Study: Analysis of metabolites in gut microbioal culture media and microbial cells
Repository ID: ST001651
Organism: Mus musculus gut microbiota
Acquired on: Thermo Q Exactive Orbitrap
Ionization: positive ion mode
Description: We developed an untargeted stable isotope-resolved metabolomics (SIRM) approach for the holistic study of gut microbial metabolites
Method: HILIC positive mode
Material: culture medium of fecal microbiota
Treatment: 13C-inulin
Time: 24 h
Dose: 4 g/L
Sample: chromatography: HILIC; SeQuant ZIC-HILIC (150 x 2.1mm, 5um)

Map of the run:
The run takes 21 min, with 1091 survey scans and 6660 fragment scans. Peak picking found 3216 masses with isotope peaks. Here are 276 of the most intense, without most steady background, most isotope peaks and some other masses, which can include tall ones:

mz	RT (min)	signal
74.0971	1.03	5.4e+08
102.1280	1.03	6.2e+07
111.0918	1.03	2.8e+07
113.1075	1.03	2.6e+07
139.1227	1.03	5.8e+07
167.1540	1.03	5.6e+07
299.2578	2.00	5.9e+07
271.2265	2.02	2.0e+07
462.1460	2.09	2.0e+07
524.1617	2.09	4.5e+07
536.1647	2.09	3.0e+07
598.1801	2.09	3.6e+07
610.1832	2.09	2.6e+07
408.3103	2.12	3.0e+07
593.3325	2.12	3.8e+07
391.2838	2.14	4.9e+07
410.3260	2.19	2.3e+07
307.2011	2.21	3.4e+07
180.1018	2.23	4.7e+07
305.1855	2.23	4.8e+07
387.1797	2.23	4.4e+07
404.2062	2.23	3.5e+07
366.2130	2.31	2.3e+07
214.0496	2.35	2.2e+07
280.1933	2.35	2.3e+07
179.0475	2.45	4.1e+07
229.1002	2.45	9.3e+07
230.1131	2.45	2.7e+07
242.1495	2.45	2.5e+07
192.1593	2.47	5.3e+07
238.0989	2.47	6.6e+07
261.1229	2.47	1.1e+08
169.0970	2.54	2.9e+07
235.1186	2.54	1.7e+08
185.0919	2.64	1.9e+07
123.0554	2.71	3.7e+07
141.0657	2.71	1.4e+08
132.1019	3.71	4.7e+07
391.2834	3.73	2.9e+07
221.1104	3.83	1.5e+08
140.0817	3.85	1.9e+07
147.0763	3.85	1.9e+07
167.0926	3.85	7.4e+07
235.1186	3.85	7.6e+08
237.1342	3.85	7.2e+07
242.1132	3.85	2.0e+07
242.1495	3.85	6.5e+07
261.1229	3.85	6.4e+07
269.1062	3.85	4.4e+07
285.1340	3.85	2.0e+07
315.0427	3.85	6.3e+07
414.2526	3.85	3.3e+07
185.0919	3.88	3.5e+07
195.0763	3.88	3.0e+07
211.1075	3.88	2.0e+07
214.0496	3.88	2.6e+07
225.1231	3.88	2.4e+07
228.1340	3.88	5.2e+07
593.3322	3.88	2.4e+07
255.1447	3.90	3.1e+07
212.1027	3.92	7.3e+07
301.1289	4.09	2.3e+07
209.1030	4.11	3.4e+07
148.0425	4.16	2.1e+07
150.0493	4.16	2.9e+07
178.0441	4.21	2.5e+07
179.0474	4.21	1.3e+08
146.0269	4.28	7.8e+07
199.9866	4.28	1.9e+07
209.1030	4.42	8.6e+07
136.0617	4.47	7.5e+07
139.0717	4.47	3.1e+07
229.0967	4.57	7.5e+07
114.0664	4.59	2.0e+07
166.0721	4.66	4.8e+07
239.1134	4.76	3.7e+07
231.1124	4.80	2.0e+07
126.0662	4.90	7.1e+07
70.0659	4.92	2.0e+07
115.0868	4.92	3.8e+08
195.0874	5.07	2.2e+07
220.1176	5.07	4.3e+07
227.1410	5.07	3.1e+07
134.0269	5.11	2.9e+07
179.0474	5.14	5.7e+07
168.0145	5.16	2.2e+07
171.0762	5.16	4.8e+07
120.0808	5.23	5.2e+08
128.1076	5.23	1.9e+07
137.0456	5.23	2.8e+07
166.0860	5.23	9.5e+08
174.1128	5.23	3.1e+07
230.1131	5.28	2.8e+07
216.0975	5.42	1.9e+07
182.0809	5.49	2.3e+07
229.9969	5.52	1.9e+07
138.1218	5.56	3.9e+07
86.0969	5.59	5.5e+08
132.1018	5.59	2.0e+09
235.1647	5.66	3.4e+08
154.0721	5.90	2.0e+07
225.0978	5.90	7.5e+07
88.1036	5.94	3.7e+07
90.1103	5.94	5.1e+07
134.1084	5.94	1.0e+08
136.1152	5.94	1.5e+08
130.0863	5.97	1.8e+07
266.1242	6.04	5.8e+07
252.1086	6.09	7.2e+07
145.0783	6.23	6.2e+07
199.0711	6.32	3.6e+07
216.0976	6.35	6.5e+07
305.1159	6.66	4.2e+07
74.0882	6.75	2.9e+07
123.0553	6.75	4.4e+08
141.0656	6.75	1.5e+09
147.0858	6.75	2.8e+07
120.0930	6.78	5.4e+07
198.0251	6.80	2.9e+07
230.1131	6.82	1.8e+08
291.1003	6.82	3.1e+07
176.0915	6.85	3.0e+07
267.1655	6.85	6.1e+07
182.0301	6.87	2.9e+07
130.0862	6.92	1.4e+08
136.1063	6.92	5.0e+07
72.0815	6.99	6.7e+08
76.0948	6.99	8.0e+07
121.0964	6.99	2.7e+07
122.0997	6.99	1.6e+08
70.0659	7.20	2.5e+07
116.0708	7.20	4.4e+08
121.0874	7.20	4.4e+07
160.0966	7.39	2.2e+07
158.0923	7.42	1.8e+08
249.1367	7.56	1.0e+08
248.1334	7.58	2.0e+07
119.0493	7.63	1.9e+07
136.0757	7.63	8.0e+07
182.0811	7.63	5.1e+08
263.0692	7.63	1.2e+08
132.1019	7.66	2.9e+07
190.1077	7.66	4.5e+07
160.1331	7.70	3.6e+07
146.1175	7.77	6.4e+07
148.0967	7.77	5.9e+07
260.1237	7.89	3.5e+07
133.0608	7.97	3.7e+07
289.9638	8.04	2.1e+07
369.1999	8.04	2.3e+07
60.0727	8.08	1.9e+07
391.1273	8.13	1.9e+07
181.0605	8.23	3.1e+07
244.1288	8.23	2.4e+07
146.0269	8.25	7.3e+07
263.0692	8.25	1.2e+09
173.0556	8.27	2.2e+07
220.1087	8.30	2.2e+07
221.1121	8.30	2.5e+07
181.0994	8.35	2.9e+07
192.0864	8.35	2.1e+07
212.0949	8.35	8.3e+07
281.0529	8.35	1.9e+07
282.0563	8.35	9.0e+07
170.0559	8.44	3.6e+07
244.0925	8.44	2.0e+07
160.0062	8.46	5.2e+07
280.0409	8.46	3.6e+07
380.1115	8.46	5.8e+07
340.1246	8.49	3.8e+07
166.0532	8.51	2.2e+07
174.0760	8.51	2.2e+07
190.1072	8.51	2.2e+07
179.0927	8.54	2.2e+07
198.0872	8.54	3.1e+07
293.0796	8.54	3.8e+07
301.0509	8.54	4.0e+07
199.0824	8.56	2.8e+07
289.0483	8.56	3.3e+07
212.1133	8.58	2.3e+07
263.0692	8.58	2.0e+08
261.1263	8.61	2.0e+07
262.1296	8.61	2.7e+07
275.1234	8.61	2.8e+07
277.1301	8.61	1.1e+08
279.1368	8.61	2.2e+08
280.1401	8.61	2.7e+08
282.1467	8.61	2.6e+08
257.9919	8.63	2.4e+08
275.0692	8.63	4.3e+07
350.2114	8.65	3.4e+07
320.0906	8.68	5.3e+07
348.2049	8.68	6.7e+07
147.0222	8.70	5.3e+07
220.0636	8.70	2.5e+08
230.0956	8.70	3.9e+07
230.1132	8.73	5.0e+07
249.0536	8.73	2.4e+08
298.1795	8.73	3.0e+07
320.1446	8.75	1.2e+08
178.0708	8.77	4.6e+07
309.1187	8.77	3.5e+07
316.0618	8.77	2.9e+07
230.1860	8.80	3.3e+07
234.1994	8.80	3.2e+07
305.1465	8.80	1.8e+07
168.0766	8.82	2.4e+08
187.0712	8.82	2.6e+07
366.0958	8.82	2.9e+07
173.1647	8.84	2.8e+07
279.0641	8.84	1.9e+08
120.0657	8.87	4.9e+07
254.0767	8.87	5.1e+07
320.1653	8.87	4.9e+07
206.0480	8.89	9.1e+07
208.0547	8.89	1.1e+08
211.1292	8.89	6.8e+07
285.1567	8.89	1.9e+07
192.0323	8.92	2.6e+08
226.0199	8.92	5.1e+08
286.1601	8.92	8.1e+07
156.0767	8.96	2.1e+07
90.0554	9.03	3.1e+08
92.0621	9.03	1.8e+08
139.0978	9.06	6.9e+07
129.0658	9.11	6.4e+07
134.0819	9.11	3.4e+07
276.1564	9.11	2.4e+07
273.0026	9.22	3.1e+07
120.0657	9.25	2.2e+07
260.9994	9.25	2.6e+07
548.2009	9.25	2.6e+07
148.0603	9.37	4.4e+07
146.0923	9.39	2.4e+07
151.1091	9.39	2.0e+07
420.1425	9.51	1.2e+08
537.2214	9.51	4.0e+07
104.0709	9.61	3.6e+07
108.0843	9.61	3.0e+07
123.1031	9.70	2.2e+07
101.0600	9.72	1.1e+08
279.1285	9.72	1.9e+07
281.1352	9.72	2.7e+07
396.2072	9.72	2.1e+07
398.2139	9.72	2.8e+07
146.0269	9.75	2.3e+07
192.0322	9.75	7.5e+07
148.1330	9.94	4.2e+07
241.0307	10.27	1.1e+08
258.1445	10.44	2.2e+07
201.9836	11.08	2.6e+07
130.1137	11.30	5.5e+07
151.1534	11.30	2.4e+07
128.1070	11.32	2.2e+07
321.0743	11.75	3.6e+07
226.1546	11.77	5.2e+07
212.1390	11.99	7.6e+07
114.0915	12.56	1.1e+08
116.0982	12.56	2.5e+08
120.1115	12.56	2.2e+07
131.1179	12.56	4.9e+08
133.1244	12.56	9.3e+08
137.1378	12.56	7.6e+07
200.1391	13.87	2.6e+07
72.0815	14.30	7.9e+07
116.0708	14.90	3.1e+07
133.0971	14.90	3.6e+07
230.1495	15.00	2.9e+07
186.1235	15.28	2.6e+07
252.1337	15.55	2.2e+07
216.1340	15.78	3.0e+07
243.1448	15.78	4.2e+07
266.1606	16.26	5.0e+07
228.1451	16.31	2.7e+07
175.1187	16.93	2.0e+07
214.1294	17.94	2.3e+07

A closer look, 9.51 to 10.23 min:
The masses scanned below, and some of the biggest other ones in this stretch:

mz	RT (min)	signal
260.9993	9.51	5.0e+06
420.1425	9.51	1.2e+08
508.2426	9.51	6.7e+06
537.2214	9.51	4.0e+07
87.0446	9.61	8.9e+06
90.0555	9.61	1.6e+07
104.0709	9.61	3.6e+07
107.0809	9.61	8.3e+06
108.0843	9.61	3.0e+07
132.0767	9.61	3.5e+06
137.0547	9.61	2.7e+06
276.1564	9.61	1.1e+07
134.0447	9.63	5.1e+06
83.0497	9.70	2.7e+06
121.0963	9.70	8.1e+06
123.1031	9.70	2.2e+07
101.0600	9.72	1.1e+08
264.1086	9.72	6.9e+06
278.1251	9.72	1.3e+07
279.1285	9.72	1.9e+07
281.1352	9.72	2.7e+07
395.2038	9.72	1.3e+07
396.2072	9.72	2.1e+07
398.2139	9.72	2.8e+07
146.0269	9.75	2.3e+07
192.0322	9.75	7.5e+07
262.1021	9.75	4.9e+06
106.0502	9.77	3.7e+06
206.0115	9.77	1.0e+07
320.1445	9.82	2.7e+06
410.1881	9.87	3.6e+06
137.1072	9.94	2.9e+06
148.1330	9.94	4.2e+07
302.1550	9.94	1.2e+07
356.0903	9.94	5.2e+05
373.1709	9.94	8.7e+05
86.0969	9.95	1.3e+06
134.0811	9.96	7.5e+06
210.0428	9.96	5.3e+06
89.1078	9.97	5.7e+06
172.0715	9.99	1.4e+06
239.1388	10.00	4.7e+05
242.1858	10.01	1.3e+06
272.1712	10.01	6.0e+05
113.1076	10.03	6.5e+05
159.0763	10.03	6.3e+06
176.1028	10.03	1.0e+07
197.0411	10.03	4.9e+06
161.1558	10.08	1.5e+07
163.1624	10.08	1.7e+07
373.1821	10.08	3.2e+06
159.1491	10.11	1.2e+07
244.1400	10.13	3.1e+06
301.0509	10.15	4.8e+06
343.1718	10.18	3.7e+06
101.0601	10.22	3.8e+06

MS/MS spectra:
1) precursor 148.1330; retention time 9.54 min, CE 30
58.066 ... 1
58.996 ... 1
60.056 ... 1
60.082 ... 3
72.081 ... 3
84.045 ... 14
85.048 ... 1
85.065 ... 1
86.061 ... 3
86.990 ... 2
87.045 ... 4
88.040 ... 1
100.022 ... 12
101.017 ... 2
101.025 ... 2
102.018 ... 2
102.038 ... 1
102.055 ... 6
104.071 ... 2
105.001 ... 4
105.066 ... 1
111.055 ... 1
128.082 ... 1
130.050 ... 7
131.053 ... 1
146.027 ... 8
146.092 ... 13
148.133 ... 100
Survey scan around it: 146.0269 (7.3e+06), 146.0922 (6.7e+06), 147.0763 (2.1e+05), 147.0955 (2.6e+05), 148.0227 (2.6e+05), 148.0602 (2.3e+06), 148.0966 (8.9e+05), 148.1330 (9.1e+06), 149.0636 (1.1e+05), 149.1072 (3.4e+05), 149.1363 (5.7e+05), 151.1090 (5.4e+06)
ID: Ion formula C7H18NO2+; adduct and structure open. This scan alone may not settle the call.

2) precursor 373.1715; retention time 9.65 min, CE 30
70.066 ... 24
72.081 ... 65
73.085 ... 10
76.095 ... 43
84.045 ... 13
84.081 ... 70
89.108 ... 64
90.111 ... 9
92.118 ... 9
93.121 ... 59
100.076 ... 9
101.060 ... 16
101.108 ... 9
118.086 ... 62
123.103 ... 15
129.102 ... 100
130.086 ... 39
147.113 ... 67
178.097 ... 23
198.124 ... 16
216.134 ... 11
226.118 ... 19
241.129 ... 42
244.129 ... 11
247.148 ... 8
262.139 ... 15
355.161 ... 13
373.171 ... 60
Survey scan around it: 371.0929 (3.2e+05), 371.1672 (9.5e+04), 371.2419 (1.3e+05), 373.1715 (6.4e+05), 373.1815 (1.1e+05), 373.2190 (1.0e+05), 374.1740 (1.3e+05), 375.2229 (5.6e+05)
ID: Tentatively PyroGlu-Asp-Lys, NCCCCC(NC(=O)C(CC(=O)O)NC(=O)C1CCC(=O)N1)C(=O)O or a related isomer (C15H24N4O7, [M+H]+). Confidence 0.51.
Peak assignments: 70.066 C4H8N+; 72.081 C4H10N+; 84.045 C4H6NO+; 84.081 C5H10N+; 89.108 C4H13N2+; 100.076 C5H10NO+; 101.060 C5H9O2+; 101.108 C5H13N2+; 118.086 C5H12NO2+; 129.102 C6H13N2O+; 130.086 C6H12NO2+; 147.113 C6H15N2O2+; 178.097 C9H12N3O+; 198.124 C9H16N3O2+; 216.134 C9H18N3O3+; 226.118 C10H16N3O3+; 244.129 C10H18N3O4+; 262.139 C10H20N3O5+; 355.161 C15H23N4O6+ (loss of H2O)
Structure candidates for C15H24N4O7 [M+H]+, most likely first: PyroGlu-Asp-Lys, NCCCCC(NC(=O)C(CC(=O)O)NC(=O)C1CCC(=O)N1)C(=O)O 0.29; none of these 0.71

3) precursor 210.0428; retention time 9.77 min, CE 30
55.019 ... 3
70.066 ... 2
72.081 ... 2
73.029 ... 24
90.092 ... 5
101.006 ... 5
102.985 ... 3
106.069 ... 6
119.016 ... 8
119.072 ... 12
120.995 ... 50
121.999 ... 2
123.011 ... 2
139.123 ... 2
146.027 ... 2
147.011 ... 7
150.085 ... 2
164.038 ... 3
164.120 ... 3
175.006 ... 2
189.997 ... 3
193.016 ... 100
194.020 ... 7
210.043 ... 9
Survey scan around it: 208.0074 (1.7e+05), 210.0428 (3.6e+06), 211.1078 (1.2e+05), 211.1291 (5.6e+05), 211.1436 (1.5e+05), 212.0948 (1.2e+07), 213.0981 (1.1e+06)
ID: Ion formula C6H12NO5S+; adduct and structure open. Confidence 1.00. Class: Carboxylic acids and derivatives.
Peak assignments: 73.029 C3H5O2+; 90.092 C4H12NO+; 101.006 C4H5OS+; 119.016 C4H7O2S+ (loss of C2H5NO3); 120.995 C3H5O3S+ (loss of C3H7NO2); 147.011 C5H7O3S+ (loss of CH5NO2); 193.016 C6H9O5S+ (loss of NH3); 210.043 precursor

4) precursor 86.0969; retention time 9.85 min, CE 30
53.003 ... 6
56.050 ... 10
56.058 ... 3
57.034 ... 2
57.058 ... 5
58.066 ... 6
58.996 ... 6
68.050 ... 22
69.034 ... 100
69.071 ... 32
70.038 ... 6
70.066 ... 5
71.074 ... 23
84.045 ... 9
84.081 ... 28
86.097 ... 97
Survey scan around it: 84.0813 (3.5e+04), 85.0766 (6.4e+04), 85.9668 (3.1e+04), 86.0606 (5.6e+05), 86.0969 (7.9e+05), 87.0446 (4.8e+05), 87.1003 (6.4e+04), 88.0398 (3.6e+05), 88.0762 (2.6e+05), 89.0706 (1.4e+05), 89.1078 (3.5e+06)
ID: Best ion formula, uncertain: C5H12N+.

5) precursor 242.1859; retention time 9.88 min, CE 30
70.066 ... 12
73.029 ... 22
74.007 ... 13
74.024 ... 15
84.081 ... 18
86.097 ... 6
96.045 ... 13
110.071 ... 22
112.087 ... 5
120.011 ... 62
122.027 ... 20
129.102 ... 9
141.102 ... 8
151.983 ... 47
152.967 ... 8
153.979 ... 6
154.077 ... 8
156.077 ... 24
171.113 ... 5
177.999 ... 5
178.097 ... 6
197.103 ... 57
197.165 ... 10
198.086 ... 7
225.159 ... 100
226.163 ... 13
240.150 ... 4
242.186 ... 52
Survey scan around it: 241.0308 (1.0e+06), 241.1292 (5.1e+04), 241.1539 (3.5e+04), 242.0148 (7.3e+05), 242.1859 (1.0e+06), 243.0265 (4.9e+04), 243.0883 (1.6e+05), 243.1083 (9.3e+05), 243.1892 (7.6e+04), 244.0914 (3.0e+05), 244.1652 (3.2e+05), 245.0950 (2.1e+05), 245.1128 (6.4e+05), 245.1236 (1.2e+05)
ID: Ion formula C12H24N3O2+; adduct and structure open. This scan alone may not settle the call. Confidence 0.94.
Peak assignments: 70.066 C4H8N+; 73.029 C3H5O2+; 74.024 C2H4NO2+; 84.081 C5H10N+; 86.097 C5H12N+; 96.045 C5H6NO+; 110.071 C5H8N3+; 112.087 C5H10N3+; 129.102 C6H13N2O+; 141.102 C7H13N2O+; 156.077 C6H10N3O2+ (loss of C6H14); 171.113 C8H15N2O2+ (loss of C4H9N); 197.165 C11H21N2O+ (loss of CH3NO); 225.159 C12H21N2O2+ (loss of NH3); 242.186 precursor
Structure candidates for C12H23N3O2 [M+H]+, most likely first: 3-(4-aminobutyl)-6-(2-methylpropyl)piperazine-2,5-dione, CC(C)CC1NC(=O)C(CCCCN)NC1=O 0.33; 3-(4-aminobutyl)-6-[(2S)-butan-2-yl]piperazine-2,5-dione, CCC(C)C1NC(=O)C(CCCCN)NC1=O (in silico) 0.08; none of these 0.59

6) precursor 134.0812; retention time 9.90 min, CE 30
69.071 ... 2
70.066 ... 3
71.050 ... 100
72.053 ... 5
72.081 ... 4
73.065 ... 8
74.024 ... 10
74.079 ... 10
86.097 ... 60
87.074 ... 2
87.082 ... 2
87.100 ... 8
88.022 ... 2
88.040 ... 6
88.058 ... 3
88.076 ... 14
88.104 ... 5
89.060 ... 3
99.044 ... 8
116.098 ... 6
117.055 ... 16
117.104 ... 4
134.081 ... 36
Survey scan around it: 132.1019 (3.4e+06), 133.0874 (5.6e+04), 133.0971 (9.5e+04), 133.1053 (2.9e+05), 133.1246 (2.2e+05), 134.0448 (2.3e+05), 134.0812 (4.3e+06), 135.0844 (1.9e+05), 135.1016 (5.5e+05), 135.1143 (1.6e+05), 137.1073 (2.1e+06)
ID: Ion formula C5H12NO3+; adduct and structure open. Confidence 1.00.
Peak assignments: 71.050 C4H7O+ (loss of CH5NO2); 73.065 C4H9O+ (loss of CH3NO2); 74.024 C2H4NO2+ (loss of C3H8O); 88.040 C3H6NO2+ (loss of C2H6O); 88.076 C4H10NO+ (loss of CH2O2); 99.044 C5H7O2+ (loss of H2O + NH3); 117.055 C5H9O3+ (loss of NH3); 134.081 precursor

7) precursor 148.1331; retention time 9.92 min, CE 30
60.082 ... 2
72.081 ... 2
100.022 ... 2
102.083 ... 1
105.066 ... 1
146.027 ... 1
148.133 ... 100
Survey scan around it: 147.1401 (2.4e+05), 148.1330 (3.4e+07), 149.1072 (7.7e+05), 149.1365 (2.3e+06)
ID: Ion formula C7H18NO2+; adduct and structure open. Confidence 1.00.
Peak assignments: 60.082 C3H10N+ (loss of C4H8O2); 72.081 C4H10N+ (loss of C3H8O2); 148.133 precursor

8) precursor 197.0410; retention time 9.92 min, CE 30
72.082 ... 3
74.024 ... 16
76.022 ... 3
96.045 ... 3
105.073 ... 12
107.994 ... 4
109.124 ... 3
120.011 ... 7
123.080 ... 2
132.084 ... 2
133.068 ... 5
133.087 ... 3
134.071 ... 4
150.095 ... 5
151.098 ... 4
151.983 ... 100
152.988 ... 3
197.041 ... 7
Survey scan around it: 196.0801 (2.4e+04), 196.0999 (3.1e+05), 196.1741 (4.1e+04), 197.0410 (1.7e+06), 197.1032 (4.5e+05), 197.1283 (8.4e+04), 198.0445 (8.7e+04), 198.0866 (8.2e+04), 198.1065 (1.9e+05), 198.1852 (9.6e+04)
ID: Likely formula C5H12N2O2S2 ([M+H]+, ion C5H13N2O2S2+). Confidence 0.95. Class: Carboxylic acids and derivatives.
Peak assignments: 74.024 C2H4NO2+; 105.073 C5H13S+ (loss of N2O2S); 120.011 C3H6NO2S+ (loss of C2H7NS); 151.983 C3H6NO2S2+ (loss of C2H7N); 197.041 precursor
Structure candidates for C5H12N2O2S2 [M+H]+, most likely first: 2-amino-3-(2-aminoethyldisulfanyl)propanoic acid, NCCSSCC(N)C(=O)O 0.49; none of these 0.51

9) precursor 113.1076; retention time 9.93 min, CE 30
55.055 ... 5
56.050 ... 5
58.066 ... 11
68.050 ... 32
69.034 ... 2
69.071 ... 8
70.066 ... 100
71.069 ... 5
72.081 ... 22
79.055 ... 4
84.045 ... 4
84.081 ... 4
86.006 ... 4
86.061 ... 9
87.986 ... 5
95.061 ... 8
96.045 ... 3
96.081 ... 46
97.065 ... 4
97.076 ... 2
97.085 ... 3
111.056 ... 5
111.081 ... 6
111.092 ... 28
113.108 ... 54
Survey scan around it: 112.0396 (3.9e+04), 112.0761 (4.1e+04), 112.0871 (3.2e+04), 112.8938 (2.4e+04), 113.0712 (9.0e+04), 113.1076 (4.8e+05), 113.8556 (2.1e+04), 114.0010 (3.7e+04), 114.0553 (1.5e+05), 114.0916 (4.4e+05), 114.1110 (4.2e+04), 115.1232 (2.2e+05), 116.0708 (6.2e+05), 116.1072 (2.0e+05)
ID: Likely formula C6H12N2 ([M+H]+, ion C6H13N2+). Confidence 0.87.
Peak assignments: 55.055 C4H7+ (loss of C2H6N2); 56.050 C3H6N+ (loss of C3H7N); 58.066 C3H8N+ (loss of C3H5N); 68.050 C4H6N+ (loss of C2H7N); 69.071 C5H9+ (loss of CH4N2); 70.066 C4H8N+ (loss of C2H5N); 72.081 C4H10N+ (loss of C2H3N); 84.081 C5H10N+ (loss of CH3N); 96.081 C6H10N+ (loss of NH3); 113.108 precursor

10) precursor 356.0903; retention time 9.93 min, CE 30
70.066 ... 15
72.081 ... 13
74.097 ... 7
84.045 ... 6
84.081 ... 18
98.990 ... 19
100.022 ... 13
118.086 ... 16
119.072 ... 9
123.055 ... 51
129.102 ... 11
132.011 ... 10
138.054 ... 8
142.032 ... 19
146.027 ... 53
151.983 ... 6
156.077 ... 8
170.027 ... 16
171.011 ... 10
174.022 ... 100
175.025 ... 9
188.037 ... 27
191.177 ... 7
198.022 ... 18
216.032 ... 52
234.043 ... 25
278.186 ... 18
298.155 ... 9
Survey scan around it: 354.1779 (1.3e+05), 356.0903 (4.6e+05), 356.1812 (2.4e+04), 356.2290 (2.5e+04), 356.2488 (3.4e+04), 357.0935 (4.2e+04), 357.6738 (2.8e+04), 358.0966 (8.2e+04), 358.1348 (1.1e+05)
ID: Tentative formulas, best first: C14H18N3O6S+ 0.58; C15H19FN3O2S2+ 0.42. Top candidate: [M+H]+ of C14H17N3O6S. If C14H18N3O6S+: assigned ions: 234.043 C8H12NO5S+, 216.032 C8H10NO4S+, 198.022 C8H8NO3S+, 188.037 C7H10NO3S+, 174.022 C6H8NO3S+, 171.011 C7H7O3S+, 170.027 C7H8NO2S+, 156.077 C6H10N3O2+, 146.027 C5H8NO2S+, 142.032 C6H8NOS+, 138.054 C7H8NO2+, 132.011 C4H6NO2S+, 129.102 C6H13N2O+, 123.055 C6H7N2O+, 118.086 C5H12NO2+, 100.022 C4H6NS+, 98.990 C4H3OS+, 84.081 C5H10N+, 84.045 C4H6NO+, 74.097 C4H12N+, 72.081 C4H10N+, 70.066 C4H8N+.

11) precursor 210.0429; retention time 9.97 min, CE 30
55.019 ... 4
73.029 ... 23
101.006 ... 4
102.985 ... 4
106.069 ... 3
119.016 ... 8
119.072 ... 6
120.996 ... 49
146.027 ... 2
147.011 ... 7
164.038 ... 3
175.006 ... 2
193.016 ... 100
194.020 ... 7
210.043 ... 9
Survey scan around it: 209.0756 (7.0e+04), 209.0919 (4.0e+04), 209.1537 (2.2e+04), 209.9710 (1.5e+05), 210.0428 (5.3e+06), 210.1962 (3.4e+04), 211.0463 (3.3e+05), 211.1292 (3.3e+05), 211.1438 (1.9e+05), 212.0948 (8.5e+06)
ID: Ion formula C6H12NO5S+; adduct and structure open. Confidence 1.00.
Peak assignments: 73.029 C3H5O2+; 101.006 C4H5OS+; 119.016 C4H7O2S+ (loss of C2H5NO3); 120.996 C3H5O3S+ (loss of C3H7NO2); 147.011 C5H7O3S+ (loss of CH5NO2); 193.016 C6H9O5S+ (loss of NH3); 210.043 precursor

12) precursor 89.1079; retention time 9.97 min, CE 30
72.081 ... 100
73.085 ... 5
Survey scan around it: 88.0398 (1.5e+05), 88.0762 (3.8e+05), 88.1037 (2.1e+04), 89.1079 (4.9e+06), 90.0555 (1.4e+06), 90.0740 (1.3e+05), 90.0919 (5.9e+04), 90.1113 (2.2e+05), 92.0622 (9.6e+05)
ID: Likely formula C4H12N2 ([M+H]+, ion C4H13N2+). Confidence 0.81.
Peak assignments: 72.081 C4H10N+ (loss of NH3)
Structure candidates for C4H12N2 [M+H]+, most likely first: Putrescine, NCCCCN 0.16; 1,1-Dimethylethylenediamine, CN(C)CCN 0.05; N-Ethylethylenediamine, CCNCCN 0.03; none of these 0.76

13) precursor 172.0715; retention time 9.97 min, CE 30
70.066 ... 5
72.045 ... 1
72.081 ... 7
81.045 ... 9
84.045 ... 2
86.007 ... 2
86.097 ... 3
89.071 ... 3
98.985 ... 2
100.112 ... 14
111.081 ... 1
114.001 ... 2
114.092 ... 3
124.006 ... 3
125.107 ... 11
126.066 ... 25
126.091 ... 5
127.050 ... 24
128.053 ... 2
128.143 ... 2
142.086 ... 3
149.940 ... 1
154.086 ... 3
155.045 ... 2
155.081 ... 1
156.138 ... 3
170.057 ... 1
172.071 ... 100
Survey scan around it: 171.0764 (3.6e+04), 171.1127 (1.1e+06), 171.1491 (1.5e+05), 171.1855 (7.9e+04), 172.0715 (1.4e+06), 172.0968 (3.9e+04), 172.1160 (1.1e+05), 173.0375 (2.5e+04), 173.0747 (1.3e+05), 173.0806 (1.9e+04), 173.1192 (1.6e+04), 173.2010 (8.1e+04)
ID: Ion formula C6H10N3O3+; adduct and structure open. Confidence 0.99.
Peak assignments: 70.066 C4H8N+; 72.045 C3H6NO+; 72.081 C4H10N+ (loss of C2N2O3); 81.045 C4H5N2+ (loss of C2H5NO3); 84.045 C4H6NO+ (loss of C2H4N2O2); 89.071 C3H9N2O+ (loss of C3HNO2); 126.066 C5H8N3O+ (loss of CH2O2); 127.050 C5H7N2O2+ (loss of CH3NO); 155.045 C6H7N2O3+ (loss of NH3); 172.071 precursor

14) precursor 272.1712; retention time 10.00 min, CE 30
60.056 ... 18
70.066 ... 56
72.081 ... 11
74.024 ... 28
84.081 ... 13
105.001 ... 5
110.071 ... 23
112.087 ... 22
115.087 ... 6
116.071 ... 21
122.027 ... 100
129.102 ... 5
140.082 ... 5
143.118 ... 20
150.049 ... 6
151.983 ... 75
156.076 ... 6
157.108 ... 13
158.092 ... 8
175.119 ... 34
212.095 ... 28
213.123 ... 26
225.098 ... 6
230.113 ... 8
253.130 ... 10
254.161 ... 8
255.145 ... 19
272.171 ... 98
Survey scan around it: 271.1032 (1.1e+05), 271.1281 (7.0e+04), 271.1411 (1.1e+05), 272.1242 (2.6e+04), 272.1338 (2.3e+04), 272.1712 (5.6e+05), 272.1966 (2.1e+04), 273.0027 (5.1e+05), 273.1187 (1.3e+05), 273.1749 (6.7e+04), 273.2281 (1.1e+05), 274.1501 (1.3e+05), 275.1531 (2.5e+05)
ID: Likely formula C11H21N5O3 ([M+H]+, ion C11H22N5O3+). Confidence 0.99.
Peak assignments: 70.066 C4H8N+; 72.081 C4H10N+; 74.024 C2H4NO2+; 84.081 C5H10N+; 110.071 C5H8N3+; 112.087 C5H10N3+; 115.087 C5H11N2O+; 116.071 C5H10NO2+; 129.102 C6H13N2O+; 140.082 C6H10N3O+; 143.118 C7H15N2O+; 156.076 C6H10N3O2+; 157.108 C6H13N4O+; 158.092 C6H12N3O2+; 175.119 C6H15N4O2+ (loss of C5H7NO); 213.123 C10H17N2O3+ (loss of CH5N3); 254.161 C11H20N5O2+ (loss of H2O); 255.145 C11H19N4O3+ (loss of NH3); 272.171 precursor

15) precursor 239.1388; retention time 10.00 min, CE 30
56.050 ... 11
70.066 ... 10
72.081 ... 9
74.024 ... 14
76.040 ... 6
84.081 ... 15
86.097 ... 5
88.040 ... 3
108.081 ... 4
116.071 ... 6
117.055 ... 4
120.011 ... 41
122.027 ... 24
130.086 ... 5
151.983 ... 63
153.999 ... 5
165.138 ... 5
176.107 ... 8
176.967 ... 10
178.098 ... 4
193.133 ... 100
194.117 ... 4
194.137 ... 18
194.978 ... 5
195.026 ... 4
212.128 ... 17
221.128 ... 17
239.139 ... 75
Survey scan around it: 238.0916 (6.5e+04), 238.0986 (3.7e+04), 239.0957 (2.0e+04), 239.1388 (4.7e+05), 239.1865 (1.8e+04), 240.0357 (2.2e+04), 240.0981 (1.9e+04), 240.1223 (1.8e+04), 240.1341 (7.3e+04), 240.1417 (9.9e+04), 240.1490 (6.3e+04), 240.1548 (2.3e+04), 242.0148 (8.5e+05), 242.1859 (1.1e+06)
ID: Ion formula C12H19N2O3+; adduct and structure open. This scan alone may not settle the call. Confidence 0.96.
Peak assignments: 56.050 C3H6N+; 70.066 C4H8N+; 72.081 C4H10N+; 74.024 C2H4NO2+; 76.040 C2H6NO2+; 84.081 C5H10N+; 86.097 C5H12N+; 108.081 C7H10N+; 116.071 C5H10NO2+; 130.086 C6H12NO2+; 165.138 C10H17N2+ (loss of C2H2O3); 176.107 C11H14NO+ (loss of CH5NO2); 193.133 C11H17N2O+ (loss of CH2O2); 194.117 C11H16NO2+ (loss of CH3NO); 212.128 C11H18NO3+ (loss of HCN); 221.128 C12H17N2O2+ (loss of H2O); 239.139 precursor

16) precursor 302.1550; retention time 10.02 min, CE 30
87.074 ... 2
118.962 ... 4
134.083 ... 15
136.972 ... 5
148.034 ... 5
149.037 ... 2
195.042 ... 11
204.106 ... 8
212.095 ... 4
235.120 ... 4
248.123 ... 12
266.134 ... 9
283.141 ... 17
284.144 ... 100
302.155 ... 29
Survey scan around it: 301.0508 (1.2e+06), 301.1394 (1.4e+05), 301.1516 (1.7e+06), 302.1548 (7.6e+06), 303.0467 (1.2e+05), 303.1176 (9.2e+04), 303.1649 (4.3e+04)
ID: Losses from the precursor: H2O to 284.144, 3 H2O to 248.123.

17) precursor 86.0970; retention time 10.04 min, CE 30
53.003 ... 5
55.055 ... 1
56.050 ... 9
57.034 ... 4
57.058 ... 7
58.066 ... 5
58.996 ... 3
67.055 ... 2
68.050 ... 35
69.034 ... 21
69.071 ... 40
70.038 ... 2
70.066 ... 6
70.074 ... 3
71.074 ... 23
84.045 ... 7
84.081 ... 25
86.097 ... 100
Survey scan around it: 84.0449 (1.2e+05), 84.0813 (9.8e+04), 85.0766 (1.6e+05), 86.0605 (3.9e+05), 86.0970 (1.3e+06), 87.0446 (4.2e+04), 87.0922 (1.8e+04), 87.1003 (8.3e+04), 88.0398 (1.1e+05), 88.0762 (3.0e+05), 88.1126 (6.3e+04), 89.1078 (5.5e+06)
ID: Likely formula C5H11N ([M+H]+, ion C5H12N+).

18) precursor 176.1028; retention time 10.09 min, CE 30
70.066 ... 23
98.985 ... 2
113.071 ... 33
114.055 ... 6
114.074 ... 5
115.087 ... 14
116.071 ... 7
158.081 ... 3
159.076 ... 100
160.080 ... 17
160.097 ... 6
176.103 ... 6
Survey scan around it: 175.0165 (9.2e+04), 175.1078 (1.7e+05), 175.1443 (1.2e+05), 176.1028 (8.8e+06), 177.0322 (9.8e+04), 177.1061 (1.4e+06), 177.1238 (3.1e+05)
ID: C6H13N3O3, seen as [M+H]+. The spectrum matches Citrulline, NC(=O)NCCCC(N)C(=O)O (MSI level 2).
Peak assignments: 70.066 C4H8N+; 113.071 C5H9N2O+ (loss of CH5NO2); 114.055 C5H8NO2+ (loss of CH6N2O); 115.087 C5H11N2O+ (loss of CH3NO2); 116.071 C5H10NO2+ (*CCCC(N)C(=O)O); 159.076 C6H11N2O3+ (loss of NH3); 176.103 precursor

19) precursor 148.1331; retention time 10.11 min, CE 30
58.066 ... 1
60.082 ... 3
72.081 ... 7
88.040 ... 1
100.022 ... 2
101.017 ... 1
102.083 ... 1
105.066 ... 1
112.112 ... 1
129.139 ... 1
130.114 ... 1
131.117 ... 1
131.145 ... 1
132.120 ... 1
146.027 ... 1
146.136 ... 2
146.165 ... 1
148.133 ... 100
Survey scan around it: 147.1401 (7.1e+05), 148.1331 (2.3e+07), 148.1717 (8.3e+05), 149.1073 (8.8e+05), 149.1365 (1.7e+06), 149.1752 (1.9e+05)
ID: Likely formula C7H17NO2 ([M+H]+, ion C7H18NO2+).

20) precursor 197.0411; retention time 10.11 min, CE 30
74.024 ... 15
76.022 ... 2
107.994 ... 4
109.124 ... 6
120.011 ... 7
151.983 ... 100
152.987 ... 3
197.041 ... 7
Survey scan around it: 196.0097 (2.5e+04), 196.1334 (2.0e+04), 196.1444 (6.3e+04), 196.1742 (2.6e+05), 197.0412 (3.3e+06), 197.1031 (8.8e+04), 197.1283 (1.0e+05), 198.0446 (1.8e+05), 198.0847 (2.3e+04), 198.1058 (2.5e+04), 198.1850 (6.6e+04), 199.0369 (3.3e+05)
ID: Likely formula C5H12N2O2S2 ([M+H]+, ion C5H13N2O2S2+). Confidence 0.98. Class: Carboxylic acids and derivatives.
Peak assignments: 74.024 C2H4NO2+; 120.011 C3H6NO2S+ (loss of C2H7NS); 151.983 C3H6NO2S2+ (loss of C2H7N); 197.041 precursor
Structure candidates for C5H12N2O2S2 [M+H]+, most likely first: 2-amino-3-(2-aminoethyldisulfanyl)propanoic acid, NCCSSCC(N)C(=O)O 0.49; none of these 0.51

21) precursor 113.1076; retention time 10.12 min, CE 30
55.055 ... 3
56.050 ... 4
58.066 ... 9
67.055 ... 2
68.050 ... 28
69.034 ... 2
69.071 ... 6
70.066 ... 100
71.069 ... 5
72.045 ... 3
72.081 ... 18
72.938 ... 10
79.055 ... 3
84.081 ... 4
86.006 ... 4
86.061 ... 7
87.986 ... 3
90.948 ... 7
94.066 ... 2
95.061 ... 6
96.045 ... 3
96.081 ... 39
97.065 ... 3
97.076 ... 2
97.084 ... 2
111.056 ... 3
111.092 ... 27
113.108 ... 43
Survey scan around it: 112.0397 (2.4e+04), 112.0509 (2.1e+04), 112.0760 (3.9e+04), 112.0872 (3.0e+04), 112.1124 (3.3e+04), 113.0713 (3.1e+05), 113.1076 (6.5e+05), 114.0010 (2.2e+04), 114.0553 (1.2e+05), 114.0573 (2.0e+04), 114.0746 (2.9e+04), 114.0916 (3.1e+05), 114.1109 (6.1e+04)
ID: Likely formula C6H12N2 ([M+H]+, ion C6H13N2+). Confidence 0.86.
Peak assignments: 56.050 C3H6N+ (loss of C3H7N); 58.066 C3H8N+ (loss of C3H5N); 68.050 C4H6N+ (loss of C2H7N); 69.071 C5H9+ (loss of CH4N2); 70.066 C4H8N+ (loss of C2H5N); 72.081 C4H10N+ (loss of C2H3N); 84.081 C5H10N+ (loss of CH3N); 96.081 C6H10N+ (loss of NH3); 113.108 precursor

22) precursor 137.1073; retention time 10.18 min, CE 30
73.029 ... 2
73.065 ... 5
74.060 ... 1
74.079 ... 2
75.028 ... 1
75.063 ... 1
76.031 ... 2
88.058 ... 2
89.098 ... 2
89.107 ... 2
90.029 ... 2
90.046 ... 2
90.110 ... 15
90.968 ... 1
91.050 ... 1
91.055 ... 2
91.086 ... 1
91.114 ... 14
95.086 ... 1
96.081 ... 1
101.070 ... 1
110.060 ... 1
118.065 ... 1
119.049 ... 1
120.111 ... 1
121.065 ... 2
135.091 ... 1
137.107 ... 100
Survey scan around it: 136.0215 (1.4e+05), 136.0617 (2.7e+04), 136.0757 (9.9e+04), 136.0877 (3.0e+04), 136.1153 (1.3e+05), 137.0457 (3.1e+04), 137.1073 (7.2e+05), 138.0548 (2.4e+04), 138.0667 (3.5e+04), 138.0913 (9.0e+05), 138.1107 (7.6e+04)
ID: Low-mass fragments fit 135.091 C8H11N2+, 96.081 C6H10N+, 95.086 C7H11+, 91.055 C7H7+.

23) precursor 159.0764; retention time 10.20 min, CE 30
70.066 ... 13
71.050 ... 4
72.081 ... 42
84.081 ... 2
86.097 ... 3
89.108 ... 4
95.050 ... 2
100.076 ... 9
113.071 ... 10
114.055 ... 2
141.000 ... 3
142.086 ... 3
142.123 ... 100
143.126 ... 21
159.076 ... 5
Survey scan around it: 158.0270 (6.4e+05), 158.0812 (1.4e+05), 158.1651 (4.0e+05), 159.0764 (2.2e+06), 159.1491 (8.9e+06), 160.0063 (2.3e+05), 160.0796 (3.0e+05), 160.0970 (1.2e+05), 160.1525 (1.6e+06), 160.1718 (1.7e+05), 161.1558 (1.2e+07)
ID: Appears at about the same time as scan 18, and together they fit one molecule, C6H13N3O3, as [M+H]+ there and [M+H-NH3]+ here. The ion is then C6H11N2O3+.

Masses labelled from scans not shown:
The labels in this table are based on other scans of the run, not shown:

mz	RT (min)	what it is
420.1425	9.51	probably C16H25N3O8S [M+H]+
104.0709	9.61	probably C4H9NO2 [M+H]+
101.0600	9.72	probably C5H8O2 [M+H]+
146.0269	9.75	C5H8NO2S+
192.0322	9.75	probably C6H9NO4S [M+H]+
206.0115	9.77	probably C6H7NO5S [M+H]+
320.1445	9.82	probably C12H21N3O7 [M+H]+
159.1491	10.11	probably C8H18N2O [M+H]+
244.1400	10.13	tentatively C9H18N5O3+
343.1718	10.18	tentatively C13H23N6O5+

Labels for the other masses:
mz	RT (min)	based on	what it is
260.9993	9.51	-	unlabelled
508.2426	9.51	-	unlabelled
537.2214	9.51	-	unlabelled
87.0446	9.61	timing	probably [M+H-NH3]+ of the molecule that gives 104.0709 (C4H9NO2)
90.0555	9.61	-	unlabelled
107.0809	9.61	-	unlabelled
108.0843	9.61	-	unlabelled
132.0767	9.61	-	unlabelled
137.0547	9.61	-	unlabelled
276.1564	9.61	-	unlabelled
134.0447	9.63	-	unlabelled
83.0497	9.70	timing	probably [M+H-H2O]+ of the molecule that gives 101.0600 (C5H8O2)
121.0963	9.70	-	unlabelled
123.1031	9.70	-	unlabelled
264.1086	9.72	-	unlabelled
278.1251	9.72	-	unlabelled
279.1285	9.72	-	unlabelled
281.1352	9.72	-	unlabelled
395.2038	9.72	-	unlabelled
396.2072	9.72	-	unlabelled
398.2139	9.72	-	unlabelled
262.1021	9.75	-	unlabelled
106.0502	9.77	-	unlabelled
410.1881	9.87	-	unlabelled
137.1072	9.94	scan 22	unlabelled
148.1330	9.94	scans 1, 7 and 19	probably C7H17NO2 [M+H]+
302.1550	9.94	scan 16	unlabelled
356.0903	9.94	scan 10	unlabelled
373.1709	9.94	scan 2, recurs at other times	tentatively PyroGlu-Asp-Lys or an isomer, C15H24N4O7 [M+H]+ (perhaps background, or a peak's tail)
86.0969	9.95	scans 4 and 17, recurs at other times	probably C5H11N [M+H]+ (perhaps background, or a peak's tail)
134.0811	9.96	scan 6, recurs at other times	C5H12NO3+ (perhaps background, or a peak's tail)
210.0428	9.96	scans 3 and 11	C6H12NO5S+
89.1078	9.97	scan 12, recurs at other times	probably C4H12N2 [M+H]+ (perhaps background, or a peak's tail)
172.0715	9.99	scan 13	C6H10N3O3+
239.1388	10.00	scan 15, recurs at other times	probably C12H19N2O3+ (perhaps background, or a peak's tail)
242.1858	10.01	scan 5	probably C12H24N3O2+
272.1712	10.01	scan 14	probably C11H21N5O3 [M+H]+
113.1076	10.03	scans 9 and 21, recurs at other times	probably C6H12N2 [M+H]+ (perhaps background, or a peak's tail)
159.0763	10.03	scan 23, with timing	probably [M+H-NH3]+ of the molecule that gives 176.1028 (putatively Citrulline)
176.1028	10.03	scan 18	putatively Citrulline, C6H13N3O3 [M+H]+
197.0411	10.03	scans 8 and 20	probably C5H12N2O2S2 [M+H]+
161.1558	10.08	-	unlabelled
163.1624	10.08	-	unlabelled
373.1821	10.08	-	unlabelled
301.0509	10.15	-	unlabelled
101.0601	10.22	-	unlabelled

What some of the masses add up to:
- At 9.61 min, 2 masses probably come from one molecule, C4H9NO2: 104.0709 [M+H]+ and 87.0446 [M+H-NH3]+.
- At 9.72 min, 2 masses probably come from one molecule, C5H8O2: 101.0600 [M+H]+ and 83.0497 [M+H-H2O]+.
- At 10.03 min, 2 masses probably come from one molecule, putatively Citrulline (C6H13N3O3): 176.1028 [M+H]+ and 159.0763 [M+H-NH3]+.